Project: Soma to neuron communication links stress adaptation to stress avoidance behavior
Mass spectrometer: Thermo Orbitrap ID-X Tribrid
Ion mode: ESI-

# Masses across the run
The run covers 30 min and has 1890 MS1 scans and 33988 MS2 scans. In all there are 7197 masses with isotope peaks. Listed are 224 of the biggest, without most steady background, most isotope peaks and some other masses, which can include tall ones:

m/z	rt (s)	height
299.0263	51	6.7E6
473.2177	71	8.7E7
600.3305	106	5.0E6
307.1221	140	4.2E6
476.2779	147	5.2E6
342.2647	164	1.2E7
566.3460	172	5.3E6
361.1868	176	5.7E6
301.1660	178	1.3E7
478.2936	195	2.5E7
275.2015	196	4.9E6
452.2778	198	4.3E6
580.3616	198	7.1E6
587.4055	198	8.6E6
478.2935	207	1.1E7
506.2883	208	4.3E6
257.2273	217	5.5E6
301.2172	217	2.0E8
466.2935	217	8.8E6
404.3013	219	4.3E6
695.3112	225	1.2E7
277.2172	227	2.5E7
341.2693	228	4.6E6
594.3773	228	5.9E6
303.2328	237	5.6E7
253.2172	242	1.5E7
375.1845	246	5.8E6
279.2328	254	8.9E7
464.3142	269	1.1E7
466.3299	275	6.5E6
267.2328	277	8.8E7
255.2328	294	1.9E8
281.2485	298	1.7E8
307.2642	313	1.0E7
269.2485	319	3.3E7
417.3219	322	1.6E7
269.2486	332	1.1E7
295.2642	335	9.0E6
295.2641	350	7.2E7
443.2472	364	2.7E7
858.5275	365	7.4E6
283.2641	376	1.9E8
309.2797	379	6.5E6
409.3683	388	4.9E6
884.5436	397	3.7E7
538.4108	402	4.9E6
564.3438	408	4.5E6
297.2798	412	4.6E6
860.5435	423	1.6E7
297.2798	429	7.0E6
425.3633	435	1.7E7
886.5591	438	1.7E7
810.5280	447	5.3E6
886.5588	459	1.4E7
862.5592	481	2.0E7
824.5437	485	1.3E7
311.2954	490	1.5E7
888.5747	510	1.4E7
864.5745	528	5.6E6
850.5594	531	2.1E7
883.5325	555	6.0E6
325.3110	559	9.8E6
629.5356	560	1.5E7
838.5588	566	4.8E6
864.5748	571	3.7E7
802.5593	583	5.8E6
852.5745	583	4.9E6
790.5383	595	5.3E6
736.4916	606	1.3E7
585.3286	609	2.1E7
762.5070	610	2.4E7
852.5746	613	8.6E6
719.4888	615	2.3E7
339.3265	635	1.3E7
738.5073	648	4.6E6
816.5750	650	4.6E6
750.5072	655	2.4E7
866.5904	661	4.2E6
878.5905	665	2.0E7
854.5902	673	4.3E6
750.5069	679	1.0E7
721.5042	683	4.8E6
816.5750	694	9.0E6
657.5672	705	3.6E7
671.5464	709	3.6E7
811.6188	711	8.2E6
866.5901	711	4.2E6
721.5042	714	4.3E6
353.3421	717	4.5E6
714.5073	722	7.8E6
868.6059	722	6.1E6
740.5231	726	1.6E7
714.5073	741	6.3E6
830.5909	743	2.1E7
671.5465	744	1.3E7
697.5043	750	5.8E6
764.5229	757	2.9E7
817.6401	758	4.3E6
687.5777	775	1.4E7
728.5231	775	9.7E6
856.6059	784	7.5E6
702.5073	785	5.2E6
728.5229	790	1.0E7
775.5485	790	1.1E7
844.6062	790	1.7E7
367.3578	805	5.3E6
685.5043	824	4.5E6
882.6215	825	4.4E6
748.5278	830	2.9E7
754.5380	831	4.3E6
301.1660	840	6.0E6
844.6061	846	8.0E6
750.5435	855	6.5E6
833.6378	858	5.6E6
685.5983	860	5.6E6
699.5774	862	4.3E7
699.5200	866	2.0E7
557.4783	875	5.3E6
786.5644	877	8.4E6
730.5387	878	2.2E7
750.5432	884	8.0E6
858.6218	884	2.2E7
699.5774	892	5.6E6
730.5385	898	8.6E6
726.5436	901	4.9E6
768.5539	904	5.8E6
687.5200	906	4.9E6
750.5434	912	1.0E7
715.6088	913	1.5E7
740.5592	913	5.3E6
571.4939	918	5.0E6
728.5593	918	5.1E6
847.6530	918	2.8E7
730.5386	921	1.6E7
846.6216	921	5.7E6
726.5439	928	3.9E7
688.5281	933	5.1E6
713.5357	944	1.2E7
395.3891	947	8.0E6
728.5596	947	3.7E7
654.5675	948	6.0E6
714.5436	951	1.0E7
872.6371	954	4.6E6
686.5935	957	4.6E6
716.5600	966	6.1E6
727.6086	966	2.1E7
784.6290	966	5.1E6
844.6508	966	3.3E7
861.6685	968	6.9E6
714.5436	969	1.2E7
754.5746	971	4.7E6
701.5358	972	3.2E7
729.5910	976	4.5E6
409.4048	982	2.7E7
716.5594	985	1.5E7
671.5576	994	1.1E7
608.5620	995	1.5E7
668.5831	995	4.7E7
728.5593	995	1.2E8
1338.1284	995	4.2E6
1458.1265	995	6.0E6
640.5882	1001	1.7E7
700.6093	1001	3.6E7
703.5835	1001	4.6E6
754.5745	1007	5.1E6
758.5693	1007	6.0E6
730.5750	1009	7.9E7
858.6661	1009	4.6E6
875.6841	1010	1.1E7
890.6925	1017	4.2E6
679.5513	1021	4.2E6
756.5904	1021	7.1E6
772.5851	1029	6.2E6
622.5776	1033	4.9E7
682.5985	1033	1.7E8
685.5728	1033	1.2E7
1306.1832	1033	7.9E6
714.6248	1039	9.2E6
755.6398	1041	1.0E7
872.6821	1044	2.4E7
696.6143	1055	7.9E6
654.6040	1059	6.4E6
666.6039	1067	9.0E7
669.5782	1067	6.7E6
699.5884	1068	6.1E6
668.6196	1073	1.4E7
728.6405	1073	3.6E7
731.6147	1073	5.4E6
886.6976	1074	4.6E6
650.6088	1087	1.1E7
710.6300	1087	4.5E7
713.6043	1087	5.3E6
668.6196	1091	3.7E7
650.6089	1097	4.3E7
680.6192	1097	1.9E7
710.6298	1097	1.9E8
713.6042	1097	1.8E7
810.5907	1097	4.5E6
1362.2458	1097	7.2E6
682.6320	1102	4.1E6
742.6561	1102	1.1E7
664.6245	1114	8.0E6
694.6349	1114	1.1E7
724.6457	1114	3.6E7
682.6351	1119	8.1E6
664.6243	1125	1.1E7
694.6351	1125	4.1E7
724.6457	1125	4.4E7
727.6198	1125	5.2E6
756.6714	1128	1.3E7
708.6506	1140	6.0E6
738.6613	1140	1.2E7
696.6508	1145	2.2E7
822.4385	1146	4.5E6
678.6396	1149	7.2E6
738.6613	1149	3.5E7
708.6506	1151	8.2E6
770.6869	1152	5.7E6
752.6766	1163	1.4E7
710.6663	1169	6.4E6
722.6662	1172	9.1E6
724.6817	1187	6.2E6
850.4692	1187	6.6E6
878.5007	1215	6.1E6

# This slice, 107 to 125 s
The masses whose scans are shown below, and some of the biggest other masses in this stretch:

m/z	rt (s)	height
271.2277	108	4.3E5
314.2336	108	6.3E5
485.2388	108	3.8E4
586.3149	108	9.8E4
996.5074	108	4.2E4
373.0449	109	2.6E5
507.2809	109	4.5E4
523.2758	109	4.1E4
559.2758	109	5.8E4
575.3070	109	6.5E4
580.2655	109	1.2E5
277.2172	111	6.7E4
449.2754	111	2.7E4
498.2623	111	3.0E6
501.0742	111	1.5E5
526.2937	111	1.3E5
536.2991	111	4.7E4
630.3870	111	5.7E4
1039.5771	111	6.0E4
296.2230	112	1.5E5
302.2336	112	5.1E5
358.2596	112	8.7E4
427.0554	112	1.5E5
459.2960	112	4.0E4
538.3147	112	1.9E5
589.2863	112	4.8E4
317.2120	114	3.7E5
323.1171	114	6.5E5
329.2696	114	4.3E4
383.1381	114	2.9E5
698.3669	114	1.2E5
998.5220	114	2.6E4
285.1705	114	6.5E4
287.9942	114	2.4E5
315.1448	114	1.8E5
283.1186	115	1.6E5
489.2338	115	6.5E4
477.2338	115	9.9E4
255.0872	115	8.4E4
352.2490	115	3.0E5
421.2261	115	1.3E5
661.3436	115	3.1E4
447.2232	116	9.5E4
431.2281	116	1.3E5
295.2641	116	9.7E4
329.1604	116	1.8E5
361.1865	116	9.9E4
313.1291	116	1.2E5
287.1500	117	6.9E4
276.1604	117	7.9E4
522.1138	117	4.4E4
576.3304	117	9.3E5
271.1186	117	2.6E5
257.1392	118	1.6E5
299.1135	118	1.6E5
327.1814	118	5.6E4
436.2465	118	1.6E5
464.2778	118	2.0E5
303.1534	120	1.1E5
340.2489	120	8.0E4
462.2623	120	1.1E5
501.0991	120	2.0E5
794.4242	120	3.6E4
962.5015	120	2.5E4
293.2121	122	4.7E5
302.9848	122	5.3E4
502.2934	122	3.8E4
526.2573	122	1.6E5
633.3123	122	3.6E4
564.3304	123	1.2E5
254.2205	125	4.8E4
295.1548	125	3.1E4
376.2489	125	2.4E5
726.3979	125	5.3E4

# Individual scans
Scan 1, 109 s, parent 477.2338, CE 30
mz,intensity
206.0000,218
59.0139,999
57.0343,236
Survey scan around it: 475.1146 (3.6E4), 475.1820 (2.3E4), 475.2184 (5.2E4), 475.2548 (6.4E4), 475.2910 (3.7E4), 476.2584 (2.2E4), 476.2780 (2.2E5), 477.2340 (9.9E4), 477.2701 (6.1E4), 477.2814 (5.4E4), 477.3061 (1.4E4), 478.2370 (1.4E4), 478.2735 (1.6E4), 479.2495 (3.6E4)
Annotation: Best ion formula, uncertain: C22H37O11-. This scan alone may not settle the call. The spectrum may be mixed.
Annotated peaks: 57.0343 C3H5O-; 59.0139 C2H3O2-

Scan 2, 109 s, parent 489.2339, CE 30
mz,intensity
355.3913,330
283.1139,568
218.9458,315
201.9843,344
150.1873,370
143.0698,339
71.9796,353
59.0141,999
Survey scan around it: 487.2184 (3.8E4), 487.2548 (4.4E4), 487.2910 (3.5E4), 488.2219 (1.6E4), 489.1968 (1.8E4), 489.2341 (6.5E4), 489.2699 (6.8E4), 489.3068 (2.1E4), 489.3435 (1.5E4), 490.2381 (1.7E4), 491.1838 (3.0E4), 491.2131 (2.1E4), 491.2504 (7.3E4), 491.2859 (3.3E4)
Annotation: Best ion formula, uncertain: C23H37O11-. This ion alone may not settle the call. Much of the strong signal is not assigned to this ion. The spectrum may be mixed.

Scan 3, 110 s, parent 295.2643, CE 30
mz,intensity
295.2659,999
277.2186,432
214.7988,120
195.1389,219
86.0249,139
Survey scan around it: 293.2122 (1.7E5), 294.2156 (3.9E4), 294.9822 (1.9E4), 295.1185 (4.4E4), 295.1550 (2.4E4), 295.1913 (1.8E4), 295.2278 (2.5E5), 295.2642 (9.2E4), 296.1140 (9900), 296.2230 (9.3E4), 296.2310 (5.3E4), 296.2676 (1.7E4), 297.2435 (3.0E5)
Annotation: Best ion formula, uncertain: C19H35O2-. This scan alone may not settle the call. The spectrum may be mixed.

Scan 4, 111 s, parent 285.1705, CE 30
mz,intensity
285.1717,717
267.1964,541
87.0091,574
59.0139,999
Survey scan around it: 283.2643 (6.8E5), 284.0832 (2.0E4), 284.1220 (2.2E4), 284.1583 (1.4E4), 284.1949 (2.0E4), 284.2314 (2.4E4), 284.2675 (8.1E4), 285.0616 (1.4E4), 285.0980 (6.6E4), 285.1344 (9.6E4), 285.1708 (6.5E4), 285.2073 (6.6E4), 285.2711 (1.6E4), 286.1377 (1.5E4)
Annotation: Best ion formula, uncertain: C15H25O5-. The spectrum may be mixed.
Annotated peaks: 59.0139 C2H3O2-; 87.0091 C3H3O3-; 285.1717 C15H25O5- (precursor)

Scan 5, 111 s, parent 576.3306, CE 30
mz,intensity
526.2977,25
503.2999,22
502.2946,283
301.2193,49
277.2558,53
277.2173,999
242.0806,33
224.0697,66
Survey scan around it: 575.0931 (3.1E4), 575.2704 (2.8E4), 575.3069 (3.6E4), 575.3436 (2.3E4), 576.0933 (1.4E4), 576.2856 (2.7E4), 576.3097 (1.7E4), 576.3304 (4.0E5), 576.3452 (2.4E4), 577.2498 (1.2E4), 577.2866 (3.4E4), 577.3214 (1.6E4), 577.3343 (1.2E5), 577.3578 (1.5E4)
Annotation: Ion C28H51NO9P-, likely [M+CH3COO]- of C26H48NO7P; structure open. This scan alone may not settle the call.
Annotated peaks: 224.0697 C7H15NO5P-; 277.2173 C18H29O2-; 502.2946 C25H45NO7P-

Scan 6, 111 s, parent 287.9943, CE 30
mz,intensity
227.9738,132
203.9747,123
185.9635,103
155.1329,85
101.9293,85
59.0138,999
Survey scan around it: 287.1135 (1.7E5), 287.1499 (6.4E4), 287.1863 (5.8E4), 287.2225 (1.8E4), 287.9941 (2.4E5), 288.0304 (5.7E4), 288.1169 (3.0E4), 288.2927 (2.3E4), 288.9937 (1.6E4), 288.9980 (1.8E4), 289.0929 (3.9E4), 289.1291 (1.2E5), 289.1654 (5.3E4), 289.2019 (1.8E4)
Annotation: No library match. Tentative formulas, best first: C6H11NO8PS- 0.16. Neutral losses: C2H4O2 to 227.9738.

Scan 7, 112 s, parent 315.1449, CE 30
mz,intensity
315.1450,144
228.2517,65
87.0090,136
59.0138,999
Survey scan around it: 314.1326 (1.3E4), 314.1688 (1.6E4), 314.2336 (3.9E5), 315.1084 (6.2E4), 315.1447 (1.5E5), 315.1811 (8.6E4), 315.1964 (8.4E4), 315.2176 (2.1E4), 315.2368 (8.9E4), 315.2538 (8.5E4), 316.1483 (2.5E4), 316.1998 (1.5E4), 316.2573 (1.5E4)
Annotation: Best ion formula, uncertain: C15H23O7-. The spectrum may be mixed.
Annotated peaks: 59.0138 C2H3O2-; 87.0090 C3H3O3-; 315.1450 C15H23O7- (precursor)

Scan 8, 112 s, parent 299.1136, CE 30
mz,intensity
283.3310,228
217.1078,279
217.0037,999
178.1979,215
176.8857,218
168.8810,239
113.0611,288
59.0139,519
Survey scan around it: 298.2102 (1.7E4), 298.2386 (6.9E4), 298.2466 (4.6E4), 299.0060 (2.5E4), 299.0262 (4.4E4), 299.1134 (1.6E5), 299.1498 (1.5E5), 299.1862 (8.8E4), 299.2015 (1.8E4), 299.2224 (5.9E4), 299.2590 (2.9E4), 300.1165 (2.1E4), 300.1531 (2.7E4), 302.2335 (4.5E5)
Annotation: Best ion formula, uncertain: C14H19O7-. This ion alone may not settle the call. The spectrum may be mixed.

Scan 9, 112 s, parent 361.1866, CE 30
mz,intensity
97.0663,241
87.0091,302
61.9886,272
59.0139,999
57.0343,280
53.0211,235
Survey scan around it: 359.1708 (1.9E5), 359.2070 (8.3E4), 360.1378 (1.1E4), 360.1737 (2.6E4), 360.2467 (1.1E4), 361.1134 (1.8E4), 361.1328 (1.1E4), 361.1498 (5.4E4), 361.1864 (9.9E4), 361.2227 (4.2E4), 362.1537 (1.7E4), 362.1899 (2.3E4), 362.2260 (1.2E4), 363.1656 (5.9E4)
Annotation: Best ion formula, uncertain: C17H29O8-. The spectrum may be mixed.
Annotated peaks: 57.0343 C3H5O-; 59.0139 C2H3O2-; 87.0091 C3H3O3-; 97.0663 C6H9O-

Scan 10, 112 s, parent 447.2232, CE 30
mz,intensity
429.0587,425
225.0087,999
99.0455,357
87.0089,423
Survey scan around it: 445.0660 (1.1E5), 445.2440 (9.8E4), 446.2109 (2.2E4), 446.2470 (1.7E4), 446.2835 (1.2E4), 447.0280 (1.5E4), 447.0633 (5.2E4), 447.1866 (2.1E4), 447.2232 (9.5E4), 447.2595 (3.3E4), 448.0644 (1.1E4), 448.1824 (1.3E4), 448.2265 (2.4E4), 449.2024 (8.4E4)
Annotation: The ion is C21H35O10-. This scan alone may not settle the call. Much of the strong signal is not assigned to this ion. The spectrum may be mixed.

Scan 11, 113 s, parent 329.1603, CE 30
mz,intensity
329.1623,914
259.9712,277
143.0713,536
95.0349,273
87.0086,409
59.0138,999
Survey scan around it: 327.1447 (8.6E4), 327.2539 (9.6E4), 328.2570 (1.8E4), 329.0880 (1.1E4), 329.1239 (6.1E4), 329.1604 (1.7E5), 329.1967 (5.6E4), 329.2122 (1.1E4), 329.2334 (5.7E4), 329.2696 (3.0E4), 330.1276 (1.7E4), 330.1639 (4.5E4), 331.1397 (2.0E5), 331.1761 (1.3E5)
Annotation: Best ion formula, uncertain: C16H25O7-. This scan alone may not settle the call. The spectrum may be mixed.
Annotated peaks: 59.0138 C2H3O2-; 87.0086 C3H3O3-; 95.0349 C2H7O4-; 143.0713 C7H11O3-; 329.1623 C16H25O7- (precursor)

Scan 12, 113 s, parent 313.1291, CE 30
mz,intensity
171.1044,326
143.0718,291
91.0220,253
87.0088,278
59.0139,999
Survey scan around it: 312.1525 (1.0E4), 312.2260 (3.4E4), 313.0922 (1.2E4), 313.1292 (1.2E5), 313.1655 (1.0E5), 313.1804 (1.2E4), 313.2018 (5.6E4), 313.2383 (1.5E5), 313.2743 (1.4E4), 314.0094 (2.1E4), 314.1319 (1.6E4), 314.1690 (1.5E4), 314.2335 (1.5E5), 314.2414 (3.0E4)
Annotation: Best ion formula, uncertain: C15H21O7-. This scan alone may not settle the call. The spectrum may be mixed.
Annotated peaks: 59.0139 C2H3O2-; 87.0088 C3H3O3-; 143.0718 C7H11O3-

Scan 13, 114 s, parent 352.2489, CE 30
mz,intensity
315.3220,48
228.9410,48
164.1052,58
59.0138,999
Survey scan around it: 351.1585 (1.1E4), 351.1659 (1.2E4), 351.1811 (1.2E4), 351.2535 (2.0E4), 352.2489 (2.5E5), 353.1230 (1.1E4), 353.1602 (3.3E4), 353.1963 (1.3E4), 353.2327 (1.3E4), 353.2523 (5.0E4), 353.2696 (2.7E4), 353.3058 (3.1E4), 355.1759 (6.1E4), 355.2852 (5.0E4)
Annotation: The ion is C20H34NO4-.
Annotated peaks: 59.0138 C2H3O2-

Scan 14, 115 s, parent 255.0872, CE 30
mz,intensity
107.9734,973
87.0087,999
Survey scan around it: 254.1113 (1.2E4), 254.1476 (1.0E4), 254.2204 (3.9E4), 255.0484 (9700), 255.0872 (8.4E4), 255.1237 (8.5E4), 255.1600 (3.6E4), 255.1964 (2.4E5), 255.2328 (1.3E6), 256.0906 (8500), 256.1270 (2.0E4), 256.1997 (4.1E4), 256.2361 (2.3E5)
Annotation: The ion is C12H15O6-. This scan alone may not settle the call. The spectrum may be mixed.
Annotated peaks: 87.0087 C3H3O3-

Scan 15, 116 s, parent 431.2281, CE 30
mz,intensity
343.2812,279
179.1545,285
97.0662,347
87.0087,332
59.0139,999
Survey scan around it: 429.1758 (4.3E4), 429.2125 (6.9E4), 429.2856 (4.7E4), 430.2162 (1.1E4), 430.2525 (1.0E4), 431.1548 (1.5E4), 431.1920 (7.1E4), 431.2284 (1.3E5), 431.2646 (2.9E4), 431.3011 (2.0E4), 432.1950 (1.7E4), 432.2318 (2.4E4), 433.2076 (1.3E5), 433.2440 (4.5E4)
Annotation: Best ion formula, uncertain: C21H35O9-. The spectrum may be mixed.
Annotated peaks: 59.0139 C2H3O2-; 87.0087 C3H3O3-; 97.0662 C6H9O-

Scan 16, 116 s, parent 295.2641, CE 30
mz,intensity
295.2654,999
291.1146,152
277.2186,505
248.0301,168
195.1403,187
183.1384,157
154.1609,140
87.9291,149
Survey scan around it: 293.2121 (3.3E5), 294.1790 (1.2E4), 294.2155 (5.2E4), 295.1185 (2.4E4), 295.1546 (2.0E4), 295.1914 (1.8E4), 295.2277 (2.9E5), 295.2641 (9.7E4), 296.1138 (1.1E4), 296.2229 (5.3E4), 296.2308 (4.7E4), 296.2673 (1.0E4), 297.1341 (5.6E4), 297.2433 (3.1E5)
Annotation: Best ion formula, uncertain: C19H35O2-. This scan alone may not settle the call. The spectrum may be mixed.

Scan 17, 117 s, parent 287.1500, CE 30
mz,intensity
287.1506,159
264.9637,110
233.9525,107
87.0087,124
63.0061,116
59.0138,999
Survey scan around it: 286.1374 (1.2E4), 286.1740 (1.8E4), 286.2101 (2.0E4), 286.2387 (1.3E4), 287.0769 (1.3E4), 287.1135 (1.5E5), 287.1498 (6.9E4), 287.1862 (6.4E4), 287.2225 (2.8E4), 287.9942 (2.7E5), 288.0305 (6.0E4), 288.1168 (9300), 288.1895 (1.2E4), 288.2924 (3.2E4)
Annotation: Ion C14H23O6-, likely [M-H]- of C14H24O6; structure open. The spectrum may be mixed.
Annotated peaks: 59.0138 C2H3O2-; 87.0087 C3H3O3-; 287.1506 C14H23O6- (precursor)

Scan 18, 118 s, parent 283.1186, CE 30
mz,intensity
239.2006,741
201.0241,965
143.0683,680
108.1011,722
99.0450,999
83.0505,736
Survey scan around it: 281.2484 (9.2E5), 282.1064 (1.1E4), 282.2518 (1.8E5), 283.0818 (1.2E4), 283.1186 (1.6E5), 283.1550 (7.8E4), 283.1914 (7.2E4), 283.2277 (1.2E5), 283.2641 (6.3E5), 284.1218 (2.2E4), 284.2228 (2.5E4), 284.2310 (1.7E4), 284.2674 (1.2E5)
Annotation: Best ion formula, uncertain: C14H19O6-. This scan alone may not settle the call. The spectrum may be mixed.

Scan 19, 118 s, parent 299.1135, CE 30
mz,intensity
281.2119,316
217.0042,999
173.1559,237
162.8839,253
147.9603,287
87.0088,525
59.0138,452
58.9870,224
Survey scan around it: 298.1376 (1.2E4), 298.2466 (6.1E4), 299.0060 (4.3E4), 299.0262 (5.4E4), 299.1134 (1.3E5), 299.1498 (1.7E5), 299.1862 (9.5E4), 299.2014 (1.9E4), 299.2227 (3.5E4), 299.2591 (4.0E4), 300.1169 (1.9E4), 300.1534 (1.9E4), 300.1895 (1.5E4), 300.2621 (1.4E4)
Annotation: Best ion formula, uncertain: C14H19O7-. This ion alone may not settle the call. The spectrum may be mixed.

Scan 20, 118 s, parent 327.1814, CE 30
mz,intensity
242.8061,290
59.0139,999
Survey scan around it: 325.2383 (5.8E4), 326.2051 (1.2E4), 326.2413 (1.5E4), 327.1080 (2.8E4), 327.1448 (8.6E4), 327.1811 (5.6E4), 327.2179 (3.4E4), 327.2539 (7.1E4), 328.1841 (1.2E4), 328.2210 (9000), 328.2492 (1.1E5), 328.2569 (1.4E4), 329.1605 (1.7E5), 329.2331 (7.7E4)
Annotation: The ion is C17H27O6-. This scan alone may not settle the call. The spectrum may be mixed.
Annotated peaks: 59.0139 C2H3O2-

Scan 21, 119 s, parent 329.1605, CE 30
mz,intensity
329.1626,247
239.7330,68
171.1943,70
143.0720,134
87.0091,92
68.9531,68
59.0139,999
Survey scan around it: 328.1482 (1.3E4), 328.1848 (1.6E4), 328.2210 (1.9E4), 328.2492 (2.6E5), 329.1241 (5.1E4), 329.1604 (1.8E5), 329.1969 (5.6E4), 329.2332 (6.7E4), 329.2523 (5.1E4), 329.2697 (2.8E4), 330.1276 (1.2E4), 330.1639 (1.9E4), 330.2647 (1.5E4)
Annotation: Best ion formula, uncertain: C16H25O7-. This scan alone may not settle the call. The spectrum may be mixed.
Annotated peaks: 59.0139 C2H3O2-; 87.0091 C3H3O3-; 143.0720 C7H11O3-; 329.1626 C16H25O7- (precursor)

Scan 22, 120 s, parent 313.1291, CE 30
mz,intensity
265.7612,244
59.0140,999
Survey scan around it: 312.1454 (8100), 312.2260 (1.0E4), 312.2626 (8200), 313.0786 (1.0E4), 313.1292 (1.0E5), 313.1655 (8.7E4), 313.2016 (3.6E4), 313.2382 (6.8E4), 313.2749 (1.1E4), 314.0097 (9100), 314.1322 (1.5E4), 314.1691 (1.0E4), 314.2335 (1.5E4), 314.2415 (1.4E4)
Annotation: Best ion formula, uncertain: C15H21O7-. This scan alone may not settle the call. The spectrum may be mixed.
Annotated peaks: 59.0140 C2H3O2-

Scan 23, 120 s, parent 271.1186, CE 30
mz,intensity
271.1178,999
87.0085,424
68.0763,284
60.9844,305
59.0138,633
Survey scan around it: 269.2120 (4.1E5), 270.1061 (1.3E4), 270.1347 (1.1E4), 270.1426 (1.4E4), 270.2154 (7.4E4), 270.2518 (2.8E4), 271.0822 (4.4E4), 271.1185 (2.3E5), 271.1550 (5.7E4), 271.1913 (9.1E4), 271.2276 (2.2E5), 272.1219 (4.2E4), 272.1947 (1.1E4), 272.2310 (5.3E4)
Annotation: Best ion formula, uncertain: C13H19O6-. The spectrum may be mixed.
Annotated peaks: 59.0138 C2H3O2-; 87.0085 C3H3O3-; 271.1178 C13H19O6- (precursor)

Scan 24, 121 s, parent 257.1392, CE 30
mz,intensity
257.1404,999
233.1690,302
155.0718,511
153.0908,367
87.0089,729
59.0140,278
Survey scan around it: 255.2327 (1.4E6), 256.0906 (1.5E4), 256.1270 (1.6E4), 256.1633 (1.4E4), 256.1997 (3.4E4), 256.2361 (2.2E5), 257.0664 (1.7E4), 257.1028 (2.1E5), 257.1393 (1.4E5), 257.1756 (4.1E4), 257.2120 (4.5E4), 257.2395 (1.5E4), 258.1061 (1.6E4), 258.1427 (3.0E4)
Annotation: Best ion formula, uncertain: C13H21O5-. The spectrum may be mixed.
Annotated peaks: 59.0140 C2H3O2-; 87.0089 C3H3O3-; 155.0718 C8H11O3-; 257.1404 C13H21O5- (precursor)

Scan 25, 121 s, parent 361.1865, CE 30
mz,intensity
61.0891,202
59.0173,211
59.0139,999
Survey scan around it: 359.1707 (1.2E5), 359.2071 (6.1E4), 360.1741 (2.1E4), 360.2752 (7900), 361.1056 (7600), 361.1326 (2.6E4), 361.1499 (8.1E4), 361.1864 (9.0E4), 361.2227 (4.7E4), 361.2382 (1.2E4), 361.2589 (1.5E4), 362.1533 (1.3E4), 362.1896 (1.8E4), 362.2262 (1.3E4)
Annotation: Best ion formula, uncertain: C17H29O8-. Possibly formed in the source. The spectrum may be mixed.
Annotated peaks: 59.0139 C2H3O2-

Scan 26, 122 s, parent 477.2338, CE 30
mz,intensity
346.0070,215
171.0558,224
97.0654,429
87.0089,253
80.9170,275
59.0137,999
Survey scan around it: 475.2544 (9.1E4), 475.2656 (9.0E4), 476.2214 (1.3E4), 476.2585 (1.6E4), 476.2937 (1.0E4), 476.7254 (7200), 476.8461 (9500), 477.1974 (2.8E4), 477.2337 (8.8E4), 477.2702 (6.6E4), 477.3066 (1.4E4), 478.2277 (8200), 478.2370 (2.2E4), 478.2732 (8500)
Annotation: Best ion formula, uncertain: C22H37O11-. This scan alone may not settle the call. The spectrum may be mixed.
Annotated peaks: 59.0137 C2H3O2-; 87.0089 C3H3O3-; 97.0654 C6H9O-

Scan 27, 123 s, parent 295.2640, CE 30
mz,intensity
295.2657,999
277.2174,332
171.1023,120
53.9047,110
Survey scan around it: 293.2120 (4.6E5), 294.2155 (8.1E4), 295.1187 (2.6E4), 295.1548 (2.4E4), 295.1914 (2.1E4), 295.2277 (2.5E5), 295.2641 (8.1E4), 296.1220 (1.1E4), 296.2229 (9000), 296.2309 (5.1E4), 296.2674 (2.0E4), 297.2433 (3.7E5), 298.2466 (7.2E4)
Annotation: The ion is C19H35O2-. This scan alone may not settle the call. The spectrum may be mixed.

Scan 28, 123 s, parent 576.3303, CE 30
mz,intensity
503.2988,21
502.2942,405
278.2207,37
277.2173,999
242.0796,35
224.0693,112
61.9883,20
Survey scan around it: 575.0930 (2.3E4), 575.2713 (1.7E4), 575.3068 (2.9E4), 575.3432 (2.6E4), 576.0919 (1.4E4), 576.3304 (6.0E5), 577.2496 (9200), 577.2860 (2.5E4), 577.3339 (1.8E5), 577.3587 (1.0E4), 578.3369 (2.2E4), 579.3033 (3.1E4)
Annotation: Ion C28H51NO9P-, likely [M+CH3COO]- of C26H48NO7P; structure open. Likely class: Glycerophospholipids.
Annotated peaks: 224.0693 C7H15NO5P-; 277.2173 C18H29O2-; 502.2942 C25H45NO7P-

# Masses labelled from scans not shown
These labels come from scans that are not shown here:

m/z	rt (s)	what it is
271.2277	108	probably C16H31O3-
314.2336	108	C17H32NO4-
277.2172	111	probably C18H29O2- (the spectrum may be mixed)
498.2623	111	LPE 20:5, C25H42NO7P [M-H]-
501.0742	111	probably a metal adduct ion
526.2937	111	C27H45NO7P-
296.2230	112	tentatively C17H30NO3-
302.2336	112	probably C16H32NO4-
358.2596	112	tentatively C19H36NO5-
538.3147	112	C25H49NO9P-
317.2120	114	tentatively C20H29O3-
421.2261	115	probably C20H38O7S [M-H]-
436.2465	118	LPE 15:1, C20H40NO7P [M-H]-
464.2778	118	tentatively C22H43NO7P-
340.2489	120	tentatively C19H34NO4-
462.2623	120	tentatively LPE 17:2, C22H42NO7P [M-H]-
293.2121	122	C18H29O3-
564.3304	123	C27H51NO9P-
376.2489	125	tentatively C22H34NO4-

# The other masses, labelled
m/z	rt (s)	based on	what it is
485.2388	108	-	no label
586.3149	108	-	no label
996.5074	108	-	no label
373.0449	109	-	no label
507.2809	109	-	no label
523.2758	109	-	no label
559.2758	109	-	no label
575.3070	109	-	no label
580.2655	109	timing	probably [M-H+CH3COONa]- of the molecule that gives 498.2623 (LPE 20:5)
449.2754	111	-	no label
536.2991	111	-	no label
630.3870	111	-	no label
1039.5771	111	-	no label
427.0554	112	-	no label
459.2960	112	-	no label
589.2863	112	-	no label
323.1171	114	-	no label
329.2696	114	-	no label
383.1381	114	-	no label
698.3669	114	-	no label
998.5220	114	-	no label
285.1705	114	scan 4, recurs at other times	tentatively C15H25O5- (the spectrum may be mixed) (perhaps background, or a peak's tail)
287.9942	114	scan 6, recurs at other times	no label (perhaps background, or a peak's tail)
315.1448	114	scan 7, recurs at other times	tentatively C15H23O7- (the spectrum may be mixed) (perhaps background, or a peak's tail)
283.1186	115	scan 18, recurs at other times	tentatively C14H19O6- (the spectrum may be mixed) (perhaps background, or a peak's tail)
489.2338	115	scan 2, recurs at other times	tentatively C23H37O11- (the spectrum may be mixed) (perhaps background, or a peak's tail)
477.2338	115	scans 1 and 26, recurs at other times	tentatively C22H37O11- (the spectrum may be mixed) (perhaps background, or a peak's tail)
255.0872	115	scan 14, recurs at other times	probably C12H15O6- (the spectrum may be mixed) (perhaps background, or a peak's tail)
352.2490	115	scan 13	C20H34NO4-
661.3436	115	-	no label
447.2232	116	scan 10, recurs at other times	probably C21H35O10- (the spectrum may be mixed) (perhaps background, or a peak's tail)
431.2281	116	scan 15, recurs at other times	tentatively C21H35O9- (the spectrum may be mixed) (perhaps background, or a peak's tail)
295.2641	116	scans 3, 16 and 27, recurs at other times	tentatively C19H35O2- (the spectrum may be mixed) (perhaps background, or a peak's tail)
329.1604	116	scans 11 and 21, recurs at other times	tentatively C16H25O7- (the spectrum may be mixed) (perhaps background, or a peak's tail)
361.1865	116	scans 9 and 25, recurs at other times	tentatively C17H29O8- (the spectrum may be mixed) (perhaps background, or a peak's tail)
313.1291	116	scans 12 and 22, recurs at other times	tentatively C15H21O7- (the spectrum may be mixed) (perhaps background, or a peak's tail)
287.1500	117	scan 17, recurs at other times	probably C14H24O6 [M-H]- (the spectrum may be mixed) (perhaps background, or a peak's tail)
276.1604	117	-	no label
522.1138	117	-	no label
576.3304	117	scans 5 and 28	probably C26H48NO7P [M+CH3COO]-
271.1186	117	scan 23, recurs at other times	tentatively C13H19O6- (the spectrum may be mixed) (perhaps background, or a peak's tail)
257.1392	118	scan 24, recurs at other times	tentatively C13H21O5- (the spectrum may be mixed) (perhaps background, or a peak's tail)
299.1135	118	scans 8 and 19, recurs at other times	tentatively C14H19O7- (the spectrum may be mixed) (perhaps background, or a peak's tail)
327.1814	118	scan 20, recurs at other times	probably C17H27O6- (the spectrum may be mixed) (perhaps background, or a peak's tail)
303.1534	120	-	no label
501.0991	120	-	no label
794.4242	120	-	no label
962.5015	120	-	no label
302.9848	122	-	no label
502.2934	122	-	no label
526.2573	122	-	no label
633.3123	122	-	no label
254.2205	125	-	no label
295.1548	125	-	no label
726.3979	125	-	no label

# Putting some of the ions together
- At 111 s, 2 masses probably come from one molecule, LPE 20:5 (C25H42NO7P): 498.2623 [M-H]- and 580.2655 [M-H+CH3COONa]-.